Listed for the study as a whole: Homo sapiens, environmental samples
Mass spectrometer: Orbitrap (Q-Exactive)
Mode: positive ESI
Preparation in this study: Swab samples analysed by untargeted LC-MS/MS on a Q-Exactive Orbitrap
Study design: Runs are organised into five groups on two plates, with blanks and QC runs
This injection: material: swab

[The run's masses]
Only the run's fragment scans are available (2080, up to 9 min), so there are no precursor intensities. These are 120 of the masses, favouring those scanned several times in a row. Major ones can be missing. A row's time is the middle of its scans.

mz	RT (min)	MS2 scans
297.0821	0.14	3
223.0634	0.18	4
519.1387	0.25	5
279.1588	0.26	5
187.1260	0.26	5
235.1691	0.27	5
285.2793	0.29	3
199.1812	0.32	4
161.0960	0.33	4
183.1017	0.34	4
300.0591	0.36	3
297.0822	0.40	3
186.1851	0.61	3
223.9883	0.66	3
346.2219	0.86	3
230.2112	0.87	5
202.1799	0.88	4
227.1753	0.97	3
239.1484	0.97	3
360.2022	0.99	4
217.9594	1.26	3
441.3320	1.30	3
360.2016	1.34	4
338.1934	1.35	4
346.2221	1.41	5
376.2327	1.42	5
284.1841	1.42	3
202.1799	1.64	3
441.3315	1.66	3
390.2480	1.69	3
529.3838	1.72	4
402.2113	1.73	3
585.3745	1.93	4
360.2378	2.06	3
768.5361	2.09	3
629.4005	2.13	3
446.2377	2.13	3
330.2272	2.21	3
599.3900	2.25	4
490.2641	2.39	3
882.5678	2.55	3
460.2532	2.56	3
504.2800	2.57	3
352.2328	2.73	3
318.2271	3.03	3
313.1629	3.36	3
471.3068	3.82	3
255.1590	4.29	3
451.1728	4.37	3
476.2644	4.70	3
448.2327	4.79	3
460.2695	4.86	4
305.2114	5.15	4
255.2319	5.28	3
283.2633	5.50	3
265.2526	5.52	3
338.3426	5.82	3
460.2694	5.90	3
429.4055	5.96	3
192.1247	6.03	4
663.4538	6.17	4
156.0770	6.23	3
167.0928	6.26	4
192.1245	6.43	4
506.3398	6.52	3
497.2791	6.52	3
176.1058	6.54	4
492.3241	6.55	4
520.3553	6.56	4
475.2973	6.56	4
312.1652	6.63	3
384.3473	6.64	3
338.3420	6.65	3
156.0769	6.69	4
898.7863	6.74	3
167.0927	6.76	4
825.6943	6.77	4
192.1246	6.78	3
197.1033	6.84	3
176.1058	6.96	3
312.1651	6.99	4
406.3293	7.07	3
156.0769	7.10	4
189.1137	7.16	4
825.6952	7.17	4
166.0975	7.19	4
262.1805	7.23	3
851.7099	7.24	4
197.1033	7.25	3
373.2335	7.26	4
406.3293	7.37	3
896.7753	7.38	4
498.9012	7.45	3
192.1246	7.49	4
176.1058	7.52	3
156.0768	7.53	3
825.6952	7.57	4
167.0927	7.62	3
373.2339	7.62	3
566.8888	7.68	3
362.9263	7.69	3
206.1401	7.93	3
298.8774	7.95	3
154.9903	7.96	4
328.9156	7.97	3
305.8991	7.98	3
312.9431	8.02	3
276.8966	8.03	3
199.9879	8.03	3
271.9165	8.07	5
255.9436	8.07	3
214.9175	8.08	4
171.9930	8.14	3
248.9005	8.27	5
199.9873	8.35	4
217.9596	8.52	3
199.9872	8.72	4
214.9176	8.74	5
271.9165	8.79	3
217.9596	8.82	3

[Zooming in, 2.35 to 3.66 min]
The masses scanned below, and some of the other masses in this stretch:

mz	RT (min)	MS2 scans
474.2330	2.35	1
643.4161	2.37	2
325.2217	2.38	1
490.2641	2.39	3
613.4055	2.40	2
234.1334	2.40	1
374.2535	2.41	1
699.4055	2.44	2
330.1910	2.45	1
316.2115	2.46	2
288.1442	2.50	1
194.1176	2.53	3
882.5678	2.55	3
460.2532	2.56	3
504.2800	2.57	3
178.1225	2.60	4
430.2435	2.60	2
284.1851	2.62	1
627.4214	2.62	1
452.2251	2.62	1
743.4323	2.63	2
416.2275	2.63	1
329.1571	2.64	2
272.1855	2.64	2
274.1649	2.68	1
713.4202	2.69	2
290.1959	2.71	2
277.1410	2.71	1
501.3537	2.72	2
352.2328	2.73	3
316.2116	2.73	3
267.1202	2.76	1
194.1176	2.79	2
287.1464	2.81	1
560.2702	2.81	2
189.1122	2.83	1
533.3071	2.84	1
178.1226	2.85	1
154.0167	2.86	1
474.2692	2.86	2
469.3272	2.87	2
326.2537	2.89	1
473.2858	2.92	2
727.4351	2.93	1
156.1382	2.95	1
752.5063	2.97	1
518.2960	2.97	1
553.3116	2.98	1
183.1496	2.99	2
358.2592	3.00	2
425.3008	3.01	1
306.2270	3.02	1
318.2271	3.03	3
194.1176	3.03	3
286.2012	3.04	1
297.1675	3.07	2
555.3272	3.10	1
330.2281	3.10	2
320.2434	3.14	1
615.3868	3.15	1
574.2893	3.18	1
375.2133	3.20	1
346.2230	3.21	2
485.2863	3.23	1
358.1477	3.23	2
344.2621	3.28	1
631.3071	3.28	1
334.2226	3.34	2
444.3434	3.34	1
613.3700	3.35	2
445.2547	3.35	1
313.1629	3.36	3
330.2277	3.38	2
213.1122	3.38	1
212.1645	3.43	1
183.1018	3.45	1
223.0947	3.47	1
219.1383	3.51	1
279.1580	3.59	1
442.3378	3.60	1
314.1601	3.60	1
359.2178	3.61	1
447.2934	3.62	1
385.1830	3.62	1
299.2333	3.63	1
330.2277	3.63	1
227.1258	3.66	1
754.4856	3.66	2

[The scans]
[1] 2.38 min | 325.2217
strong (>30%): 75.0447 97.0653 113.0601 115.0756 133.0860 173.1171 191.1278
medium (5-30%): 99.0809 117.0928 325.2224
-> C15H33O7+; most likely C15H32O7 as [M+H]+. No structure assigned. Class: Organooxygen compounds.
Assigned peaks:
  75.0447 C3H7O2+
  97.0653 C6H9O+
  99.0809 C6H11O+
  113.0601 C6H9O2+
  115.0756 C6H11O2+
  133.0860 C6H13O3+
  173.1171 C9H17O3+
  191.1278 C9H19O4+
  325.2224 precursor
Chance of each structure for C15H32O7 [M+H]+:
  CC(O)COCC(COCC(C)OCC(C)O)OCC(C)O: 10%
  something else: 90%

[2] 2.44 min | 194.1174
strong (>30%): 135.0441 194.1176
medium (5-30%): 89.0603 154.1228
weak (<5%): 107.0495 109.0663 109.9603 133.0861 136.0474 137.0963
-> Ion formula C11H16NO2+; adduct and structure open.
Assigned peaks:
  107.0495 C7H7O+ loss of C4H9NO
  135.0441 C8H7O2+ loss of C3H9N
  137.0963 C9H13O+ loss of C2H3NO
  194.1176 precursor
Chance of each structure for C11H16NO2 [M]+:
  (4-carboxyphenyl)methyl-trimethylazanium, C[N+](C)(C)Cc1ccc(C(=O)O)cc1: 15%
  C[N+](C)(C)CC(=O)c1ccc(O)cc1 (in silico): 7%
  something else: 78%

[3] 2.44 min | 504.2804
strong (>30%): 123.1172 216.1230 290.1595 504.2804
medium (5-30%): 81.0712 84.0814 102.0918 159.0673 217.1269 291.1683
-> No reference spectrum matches. Formula: undetermined. Low-mass fragments fit 102.0918 C5H12NO+, 84.0814 C5H10N+.

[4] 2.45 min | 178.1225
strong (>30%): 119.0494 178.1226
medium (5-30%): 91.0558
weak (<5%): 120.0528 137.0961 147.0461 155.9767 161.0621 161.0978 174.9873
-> Ion formula C11H16NO+; adduct and structure open.
Assigned peaks:
  119.0494 C8H7O+ loss of C3H9N
  137.0961 C9H13O+ loss of C2H3N
  178.1226 precursor

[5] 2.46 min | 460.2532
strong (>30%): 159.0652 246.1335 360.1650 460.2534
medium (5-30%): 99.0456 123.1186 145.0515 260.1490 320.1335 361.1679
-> C22H38NO9+; most likely C22H37NO9 as [M+H]+. No structure assigned. This scan alone may not settle the call.
Assigned peaks:
  159.0652 C7H11O4+
  246.1335 C11H20NO5+
  260.1490 C12H22NO5+
  320.1335 C13H22NO8+
  360.1650 C16H26NO8+
  460.2534 precursor
Chance of each structure for C22H37NO9 [M+H]+:
  COC(=O)CCC(=O)OCCOC(=O)CCC(=O)OCCN1C(C)(C)CC(O)CC1(C)C (in silico): 11%
  something else: 89%

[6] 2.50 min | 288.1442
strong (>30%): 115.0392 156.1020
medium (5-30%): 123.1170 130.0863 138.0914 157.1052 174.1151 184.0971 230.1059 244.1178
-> Ion formula C13H22NO6+; adduct and structure open.
Assigned peaks:
  115.0392 C5H7O3+
  130.0863 C6H12NO2+
  138.0914 C8H12NO+
  156.1020 C8H14NO2+
  184.0971 C9H14NO3+
  244.1178 C11H18NO5+ loss of C2H4O

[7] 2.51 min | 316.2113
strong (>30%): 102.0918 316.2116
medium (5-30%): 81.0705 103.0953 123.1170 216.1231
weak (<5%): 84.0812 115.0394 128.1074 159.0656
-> C16H30NO5+; most likely C16H29NO5 as [M+H]+. No structure assigned. Class: Fatty Acyls.
Assigned peaks:
  81.0705 C6H9+
  102.0918 C5H12NO+
  115.0394 C5H7O3+
  216.1231 C10H18NO4+
  316.2116 precursor
Chance of each structure for C16H29NO5 [M+H]+:
  COC(=O)CCC(=O)OCCN1C(C)(C)CC(O)CC1(C)C: 11%
  CC1(C)CC(OC(=O)CCCC(=O)O)CC(C)(C)N1CCO (in silico): 3%
  COC(=O)CCC(=O)OC1CC(C)(C)N(CCO)C(C)(C)C1 (in silico): 3%
  something else: 83%

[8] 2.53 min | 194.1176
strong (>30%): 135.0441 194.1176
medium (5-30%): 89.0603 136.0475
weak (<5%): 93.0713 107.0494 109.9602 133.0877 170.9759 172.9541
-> Ion formula C11H16NO2+; adduct and structure open.
Assigned peaks:
  107.0494 C7H7O+ loss of C4H9NO
  135.0441 C8H7O2+ loss of C3H9N
  194.1176 precursor

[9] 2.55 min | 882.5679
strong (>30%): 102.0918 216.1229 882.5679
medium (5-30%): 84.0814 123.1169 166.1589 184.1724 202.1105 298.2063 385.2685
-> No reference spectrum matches. Formula: undetermined. Low-mass fragments fit 166.1589 C11H20N+, 102.0918 C5H12NO+, 84.0814 C5H10N+.

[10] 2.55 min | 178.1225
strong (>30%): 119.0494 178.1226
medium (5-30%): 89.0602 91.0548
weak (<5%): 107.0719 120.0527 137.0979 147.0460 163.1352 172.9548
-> Ion formula C11H16NO+; adduct and structure open.
Assigned peaks:
  91.0548 C7H7+ loss of C4H9NO
  119.0494 C8H7O+ loss of C3H9N
  178.1226 precursor

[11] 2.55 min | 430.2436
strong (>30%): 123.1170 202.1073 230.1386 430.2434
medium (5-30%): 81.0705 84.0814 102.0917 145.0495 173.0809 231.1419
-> C21H36NO8+; most likely C21H35NO8 as [M+H]+. No structure assigned.
Assigned peaks:
  81.0705 C6H9+
  84.0814 C5H10N+
  102.0917 C5H12NO+
  145.0495 C6H9O4+
  173.0809 C8H13O4+
  202.1073 C9H16NO4+
  230.1386 C11H20NO4+
  430.2434 precursor
Chance of each structure for C21H35NO8 [M+H]+:
  CCOC(=O)CCC(=O)OCCN1C(C)(C)CC(OC(=O)CCC(=O)O)CC1(C)C (in silico): 20%
  something else: 80%

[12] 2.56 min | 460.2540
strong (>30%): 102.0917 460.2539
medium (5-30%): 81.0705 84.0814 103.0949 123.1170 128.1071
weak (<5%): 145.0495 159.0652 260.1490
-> Ion formula probably C22H38NO9+. This scan alone may not settle the call.
Assigned peaks:
  81.0705 C6H9+
  84.0814 C5H10N+
  102.0917 C5H12NO+
  128.1071 C7H14NO+
  159.0652 C7H11O4+
  460.2539 precursor
Chance of each structure for C22H37NO9 [M+H]+:
  COC(=O)CCC(=O)OCCOC(=O)CCC(=O)OCCN1C(C)(C)CC(O)CC1(C)C (in silico): 11%
  something else: 89%

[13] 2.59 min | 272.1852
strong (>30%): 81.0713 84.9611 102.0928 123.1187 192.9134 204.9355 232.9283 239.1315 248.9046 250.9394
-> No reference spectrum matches. Formula: undetermined.

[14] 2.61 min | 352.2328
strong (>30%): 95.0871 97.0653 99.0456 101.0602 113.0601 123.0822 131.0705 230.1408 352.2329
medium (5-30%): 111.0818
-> Ion formula probably C16H34NO7+. This ion alone may not settle the call.
Assigned peaks:
  97.0653 C6H9O+
  101.0602 C5H9O2+
  111.0818 C7H11O+
  113.0601 C6H9O2+
  131.0705 C6H11O3+
  352.2329 precursor

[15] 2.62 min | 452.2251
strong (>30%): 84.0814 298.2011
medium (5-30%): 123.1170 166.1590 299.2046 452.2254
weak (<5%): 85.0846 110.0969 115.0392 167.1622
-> Elutes with scan 11, and the two masses fit one molecule, C21H35NO8, as [M+H]+ there and [M+Na]+ here. [M+Na]+ of C21H35NO8; best candidate, uncertain: COC(=O)CCC(=O)OCCN1C(C)(C)CC(OC(=O)CCC(=O)OC)CC1(C)C.
Assigned peaks:
  84.0814 C5H10N+
  166.1590 C11H20N+
  452.2254 precursor
Chance of each structure for C21H35NO8 [M+Na]+:
  COC(=O)CCC(=O)OCCN1C(C)(C)CC(OC(=O)CCC(=O)OC)CC1(C)C: 52%
  something else: 48%

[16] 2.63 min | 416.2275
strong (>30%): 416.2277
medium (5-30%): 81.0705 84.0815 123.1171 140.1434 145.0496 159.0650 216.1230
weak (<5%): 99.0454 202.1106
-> C20H34NO8+; most likely C20H33NO8 as [M+H]+. No structure assigned.
Assigned peaks:
  81.0705 C6H9+
  84.0815 C5H10N+
  140.1434 C9H18N+
  145.0496 C6H9O4+
  159.0650 C7H11O4+
  216.1230 C10H18NO4+
  416.2277 precursor
Chance of each structure for C20H33NO8 [M+H]+:
  COC(=O)CCC(=O)OCCN1C(C)(C)CC(OC(=O)CCC(=O)O)CC1(C)C (in silico): 18%
  something else: 82%

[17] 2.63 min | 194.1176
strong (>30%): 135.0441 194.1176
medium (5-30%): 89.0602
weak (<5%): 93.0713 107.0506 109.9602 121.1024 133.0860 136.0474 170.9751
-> Ion formula C11H16NO2+; adduct and structure open.
Assigned peaks:
  135.0441 C8H7O2+ loss of C3H9N
  194.1176 precursor

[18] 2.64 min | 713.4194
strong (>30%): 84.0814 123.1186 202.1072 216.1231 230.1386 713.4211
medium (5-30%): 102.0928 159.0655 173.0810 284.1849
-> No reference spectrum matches. Formula: undetermined. Low-mass fragments fit 84.0814 C5H10N+.

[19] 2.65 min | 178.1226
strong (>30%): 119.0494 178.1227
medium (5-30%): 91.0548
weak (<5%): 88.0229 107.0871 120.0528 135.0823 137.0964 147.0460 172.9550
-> Ion formula C11H16NO+; adduct and structure open.
Assigned peaks:
  91.0548 C7H7+ loss of C4H9NO
  119.0494 C8H7O+ loss of C3H9N
  137.0964 C9H13O+ loss of C2H3N
  178.1227 precursor

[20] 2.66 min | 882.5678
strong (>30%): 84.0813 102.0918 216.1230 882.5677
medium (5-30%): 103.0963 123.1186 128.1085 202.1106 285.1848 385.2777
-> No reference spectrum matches. Formula: undetermined. Low-mass fragments fit 102.0918 C5H12NO+, 84.0813 C5H10N+.

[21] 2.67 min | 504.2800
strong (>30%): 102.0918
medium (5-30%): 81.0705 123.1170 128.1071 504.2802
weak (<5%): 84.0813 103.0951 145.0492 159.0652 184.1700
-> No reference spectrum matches. Candidate ion formulas, none certain: C24H42NO10+, score 0.81. Low-mass fragments fit 102.0918 C5H12NO+, 81.0705 C6H9+.

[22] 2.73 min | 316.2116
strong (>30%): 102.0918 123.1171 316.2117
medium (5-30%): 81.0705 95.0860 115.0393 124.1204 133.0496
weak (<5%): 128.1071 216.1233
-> Ion formula C16H30NO5+; adduct and structure open.
Assigned peaks:
  81.0705 C6H9+
  95.0860 C7H11+
  102.0918 C5H12NO+
  115.0393 C5H7O3+
  128.1071 C7H14NO+
  133.0496 C5H9O4+
  216.1233 C10H18NO4+
  316.2117 precursor
Chance of each structure for C16H29NO5 [M+H]+:
  COC(=O)CCC(=O)OCCN1C(C)(C)CC(O)CC1(C)C: 14%
  CC1(C)CC(OC(=O)CCCC(=O)O)CC(C)(C)N1CCO (in silico): 6%
  C=C(CC(=O)OC)OOCCN1C(C)(C)CC(O)CC1(C)C: 4%
  something else: 76%

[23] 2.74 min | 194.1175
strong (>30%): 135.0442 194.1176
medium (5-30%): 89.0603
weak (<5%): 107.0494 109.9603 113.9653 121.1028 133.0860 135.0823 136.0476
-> Ion formula C11H16NO2+; adduct and structure open.
Assigned peaks:
  107.0494 C7H7O+ loss of C4H9NO
  135.0442 C8H7O2+ loss of C3H9N
  194.1176 precursor

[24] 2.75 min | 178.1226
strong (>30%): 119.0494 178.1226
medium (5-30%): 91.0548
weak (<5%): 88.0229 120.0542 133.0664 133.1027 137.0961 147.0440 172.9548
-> Ion formula C11H16NO+; adduct and structure open.
Assigned peaks:
  91.0548 C7H7+ loss of C4H9NO
  119.0494 C8H7O+ loss of C3H9N
  137.0961 C9H13O+ loss of C2H3N
  178.1226 precursor

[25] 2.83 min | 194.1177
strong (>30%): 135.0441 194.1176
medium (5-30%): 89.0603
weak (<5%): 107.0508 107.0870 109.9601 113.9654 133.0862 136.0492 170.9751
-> Ion formula C11H16NO2+; adduct and structure open.
Assigned peaks:
  135.0441 C8H7O2+ loss of C3H9N
  194.1176 precursor

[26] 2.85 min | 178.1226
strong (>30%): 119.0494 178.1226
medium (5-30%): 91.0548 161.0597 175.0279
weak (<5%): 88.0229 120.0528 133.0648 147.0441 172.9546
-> Ion formula C11H16NO+; adduct and structure open.
Assigned peaks:
  91.0548 C7H7+ loss of C4H9NO
  119.0494 C8H7O+ loss of C3H9N
  133.0648 C9H9O+ loss of C2H7N
  178.1226 precursor

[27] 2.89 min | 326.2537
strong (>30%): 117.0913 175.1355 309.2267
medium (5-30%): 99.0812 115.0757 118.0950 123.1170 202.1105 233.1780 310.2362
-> Ion formula C15H36NO6+; adduct and structure open. Class: Organooxygen compounds.
Assigned peaks:
  99.0812 C6H11O+
  115.0757 C6H11O2+
  117.0913 C6H13O2+
  175.1355 C12H17N+•
  309.2267 C15H33O6+ loss of NH3

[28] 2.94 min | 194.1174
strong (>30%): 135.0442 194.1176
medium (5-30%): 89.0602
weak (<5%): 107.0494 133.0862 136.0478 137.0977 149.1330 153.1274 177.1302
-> Ion formula C11H16NO2+; adduct and structure open.
Assigned peaks:
  107.0494 C7H7O+ loss of C4H9NO
  135.0442 C8H7O2+ loss of C3H9N
  194.1176 precursor

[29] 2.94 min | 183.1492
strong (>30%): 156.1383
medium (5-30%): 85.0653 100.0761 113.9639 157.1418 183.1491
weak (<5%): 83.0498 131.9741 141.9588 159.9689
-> C10H19N2O+; most likely C10H18N2O as [M+H]+. No structure assigned.
Assigned peaks:
  85.0653 C5H9O+ loss of C5H10N2
  100.0761 C5H10NO+ loss of C5H9N
  156.1383 C9H18NO+ loss of HCN
  183.1491 precursor

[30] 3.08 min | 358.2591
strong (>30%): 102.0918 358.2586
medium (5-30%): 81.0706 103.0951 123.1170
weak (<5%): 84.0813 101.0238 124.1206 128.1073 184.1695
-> Ion formula probably C19H36NO5+.
Assigned peaks:
  81.0706 C6H9+
  84.0813 C5H10N+
  101.0238 C4H5O3+
  102.0918 C5H12NO+
  358.2586 precursor
Chance of each structure for C19H35NO5 [M+H]+:
  CCCCOC(=O)CCC(=O)OC1CC(C)(C)N(CCO)C(C)(C)C1 (in silico): 12%
  something else: 88%

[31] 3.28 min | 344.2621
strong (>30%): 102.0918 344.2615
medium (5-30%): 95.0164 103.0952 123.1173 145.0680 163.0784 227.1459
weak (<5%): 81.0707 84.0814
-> Formula only (level 4): C19H37NO2S, [M+H]+.
Assigned peaks:
  84.0814 C5H10N+
  95.0164 C2H7O2S+
  102.0918 C5H12NO+
  145.0680 C7H13OS+
  163.0784 C7H15O2S+
  227.1459 C13H23OS+
  344.2615 precursor

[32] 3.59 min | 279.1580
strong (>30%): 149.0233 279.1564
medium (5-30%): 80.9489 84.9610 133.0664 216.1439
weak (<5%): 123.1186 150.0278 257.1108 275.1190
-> [M+H]+ of C16H22O4; a weak lead is Dibutyl phthalate, CCCCOC(=O)c1ccccc1C(=O)OCCCC or something close to it. Class: Benzene and substituted derivatives. This scan alone may not settle the call.
Assigned peaks:
  149.0233 C8H5O3+

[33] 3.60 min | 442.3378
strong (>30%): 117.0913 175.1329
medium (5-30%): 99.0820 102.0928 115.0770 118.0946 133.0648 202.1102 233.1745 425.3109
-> [M+NH4]+ of C21H44O8; a weak lead is PPG (7), CC(O)COC(C)COC(C)COC(C)COC(C)COC(C)COC(C)CO or something close to it. This ion alone may not settle the call.
Assigned peaks:
  117.0913 C6H13O2+
  133.0648 C9H9O+
  175.1329 C9H19O3+
  233.1745 C12H25O4+
  425.3109 C21H45O8+ loss of NH3

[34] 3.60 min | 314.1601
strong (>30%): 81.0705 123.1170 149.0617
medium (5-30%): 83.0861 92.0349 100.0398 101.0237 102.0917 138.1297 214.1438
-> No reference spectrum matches. Formula: undetermined. Low-mass fragments fit 102.0917 C5H12NO+, 101.0237 C4H5O3+, 100.0398 C4H6NO2+, 83.0861 C6H11+, 81.0705 C6H9+.

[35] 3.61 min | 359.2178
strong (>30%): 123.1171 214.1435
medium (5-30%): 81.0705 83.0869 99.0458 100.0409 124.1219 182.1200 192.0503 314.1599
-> C17H31N2O6+; most likely C17H27NO6 as [M+NH4]+. No structure assigned.
Assigned peaks:
  81.0705 C6H9+
  192.0503 C6H10NO6+
  214.1435 C11H20NO3+
  314.1599 C15H24NO6+ loss of C2H7N

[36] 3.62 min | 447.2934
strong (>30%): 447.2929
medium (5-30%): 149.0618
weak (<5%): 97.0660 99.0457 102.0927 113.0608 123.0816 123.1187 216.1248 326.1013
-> Appears at about the same time as scan 33, and together they fit one molecule, C21H44O8, as [M+NH4]+ there and [M+Na]+ here. So this ion is probably C21H44NaO8+.

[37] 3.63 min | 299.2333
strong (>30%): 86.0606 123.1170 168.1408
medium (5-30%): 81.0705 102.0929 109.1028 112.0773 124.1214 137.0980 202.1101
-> Ion formula probably C16H31N2O3+. This ion alone may not settle the call.
Assigned peaks:
  81.0705 C6H9+
  86.0606 C4H8NO+

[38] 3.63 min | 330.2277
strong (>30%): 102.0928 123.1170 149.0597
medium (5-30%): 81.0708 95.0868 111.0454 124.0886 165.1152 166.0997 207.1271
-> C17H32NO5+; most likely C17H28O5 as [M+NH4]+. No structure assigned. This scan alone may not settle the call.
Assigned peaks:
  81.0708 C6H9+
  149.0597 C9H9O2+
  165.1152 C10H15NO+•
  166.0997 C10H14O2+•

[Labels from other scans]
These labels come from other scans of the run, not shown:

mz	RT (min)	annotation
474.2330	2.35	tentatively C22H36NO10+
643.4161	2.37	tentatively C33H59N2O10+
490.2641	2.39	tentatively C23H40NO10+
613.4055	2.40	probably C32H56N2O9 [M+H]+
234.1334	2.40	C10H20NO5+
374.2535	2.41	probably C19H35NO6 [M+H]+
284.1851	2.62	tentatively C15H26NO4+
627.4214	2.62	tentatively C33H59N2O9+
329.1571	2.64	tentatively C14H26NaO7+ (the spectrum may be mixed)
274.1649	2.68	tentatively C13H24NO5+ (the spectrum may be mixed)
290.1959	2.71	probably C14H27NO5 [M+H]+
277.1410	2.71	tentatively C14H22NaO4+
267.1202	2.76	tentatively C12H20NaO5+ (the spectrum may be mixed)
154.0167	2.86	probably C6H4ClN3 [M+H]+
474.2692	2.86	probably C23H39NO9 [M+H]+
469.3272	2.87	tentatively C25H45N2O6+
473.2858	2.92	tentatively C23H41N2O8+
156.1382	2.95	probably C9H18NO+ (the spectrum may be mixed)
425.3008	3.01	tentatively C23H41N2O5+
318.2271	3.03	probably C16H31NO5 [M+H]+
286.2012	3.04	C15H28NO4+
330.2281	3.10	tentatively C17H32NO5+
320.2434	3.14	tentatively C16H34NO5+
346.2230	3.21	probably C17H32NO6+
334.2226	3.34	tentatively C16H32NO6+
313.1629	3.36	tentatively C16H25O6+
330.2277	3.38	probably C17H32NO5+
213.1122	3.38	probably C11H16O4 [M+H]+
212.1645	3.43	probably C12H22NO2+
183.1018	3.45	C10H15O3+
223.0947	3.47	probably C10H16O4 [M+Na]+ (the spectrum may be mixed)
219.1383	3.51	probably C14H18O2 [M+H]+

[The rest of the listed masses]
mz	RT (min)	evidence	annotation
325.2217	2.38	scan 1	probably C15H32O7 [M+H]+
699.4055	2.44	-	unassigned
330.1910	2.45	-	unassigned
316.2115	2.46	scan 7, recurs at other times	probably C16H29NO5 [M+H]+ (perhaps background, or a peak's tail)
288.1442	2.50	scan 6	C13H22NO6+
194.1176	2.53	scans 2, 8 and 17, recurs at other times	C11H16NO2+ (perhaps background, or a peak's tail)
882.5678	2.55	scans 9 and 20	unassigned
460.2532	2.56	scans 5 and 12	probably C22H37NO9 [M+H]+
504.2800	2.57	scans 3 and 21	unassigned
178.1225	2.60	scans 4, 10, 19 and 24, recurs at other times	C11H16NO+ (perhaps background, or a peak's tail)
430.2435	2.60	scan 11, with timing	probably [M+H]+ of the molecule that gives 452.2251 (C21H35NO8), usually a lab contaminant
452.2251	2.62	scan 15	tentatively COC(=O)CCC(=O)OCCN1C(C)(C)CC(OC(=O)CCC(=O)OC)CC1(C)C, C21H35NO8 [M+Na]+, usually a lab contaminant
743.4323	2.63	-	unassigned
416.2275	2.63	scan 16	probably C20H33NO8 [M+H]+
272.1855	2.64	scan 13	unassigned
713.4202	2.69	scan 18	unassigned
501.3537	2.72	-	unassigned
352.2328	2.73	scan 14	tentatively C16H34NO7+
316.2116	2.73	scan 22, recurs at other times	C16H30NO5+ (perhaps background, or a peak's tail)
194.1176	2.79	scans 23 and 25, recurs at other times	C11H16NO2+ (perhaps background, or a peak's tail)
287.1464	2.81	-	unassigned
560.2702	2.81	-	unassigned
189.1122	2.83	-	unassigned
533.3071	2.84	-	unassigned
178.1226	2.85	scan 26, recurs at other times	C11H16NO+ (perhaps background, or a peak's tail)
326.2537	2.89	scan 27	C15H36NO6+
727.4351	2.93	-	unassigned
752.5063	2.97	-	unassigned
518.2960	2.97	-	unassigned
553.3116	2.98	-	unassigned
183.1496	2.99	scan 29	probably C10H18N2O [M+H]+
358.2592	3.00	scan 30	tentatively C19H36NO5+
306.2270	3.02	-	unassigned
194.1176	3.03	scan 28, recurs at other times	C11H16NO2+ (perhaps background, or a peak's tail)
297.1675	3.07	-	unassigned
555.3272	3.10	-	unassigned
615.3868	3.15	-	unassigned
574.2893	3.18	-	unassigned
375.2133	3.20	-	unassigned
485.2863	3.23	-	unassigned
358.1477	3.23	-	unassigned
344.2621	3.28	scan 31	probably C19H37NO2S [M+H]+
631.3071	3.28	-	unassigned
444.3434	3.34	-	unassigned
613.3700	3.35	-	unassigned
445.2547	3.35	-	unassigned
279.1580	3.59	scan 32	tentatively Dibutyl phthalate or an isomer, C16H22O4 [M+H]+, usually a lab contaminant
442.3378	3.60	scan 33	tentatively PPG (7) or an isomer, C21H44O8 [M+NH4]+, usually a lab contaminant
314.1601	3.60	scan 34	unassigned
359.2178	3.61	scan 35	probably C17H27NO6 [M+NH4]+
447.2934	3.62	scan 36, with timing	probably [M+Na]+ of the molecule that gives 442.3378 (tentatively PPG (7) or an isomer), usually a lab contaminant
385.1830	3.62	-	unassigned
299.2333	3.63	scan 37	tentatively C16H31N2O3+
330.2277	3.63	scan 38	probably C17H28O5 [M+NH4]+
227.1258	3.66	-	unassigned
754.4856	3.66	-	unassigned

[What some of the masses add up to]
- At 2.62 min, 2 masses probably come from one molecule, tentatively COC(=O)CCC(=O)OCCN1C(C)(C)CC(OC(=O)CCC(=O)OC)CC1(C)C (C21H35NO8), usually a lab contaminant: 452.2251 [M+Na]+ and 430.2435 [M+H]+.
- At 3.60 min, 2 masses probably come from one molecule, tentatively PPG (7) or an isomer (C21H44O8), usually a lab contaminant: 442.3378 [M+NH4]+ and 447.2934 [M+Na]+.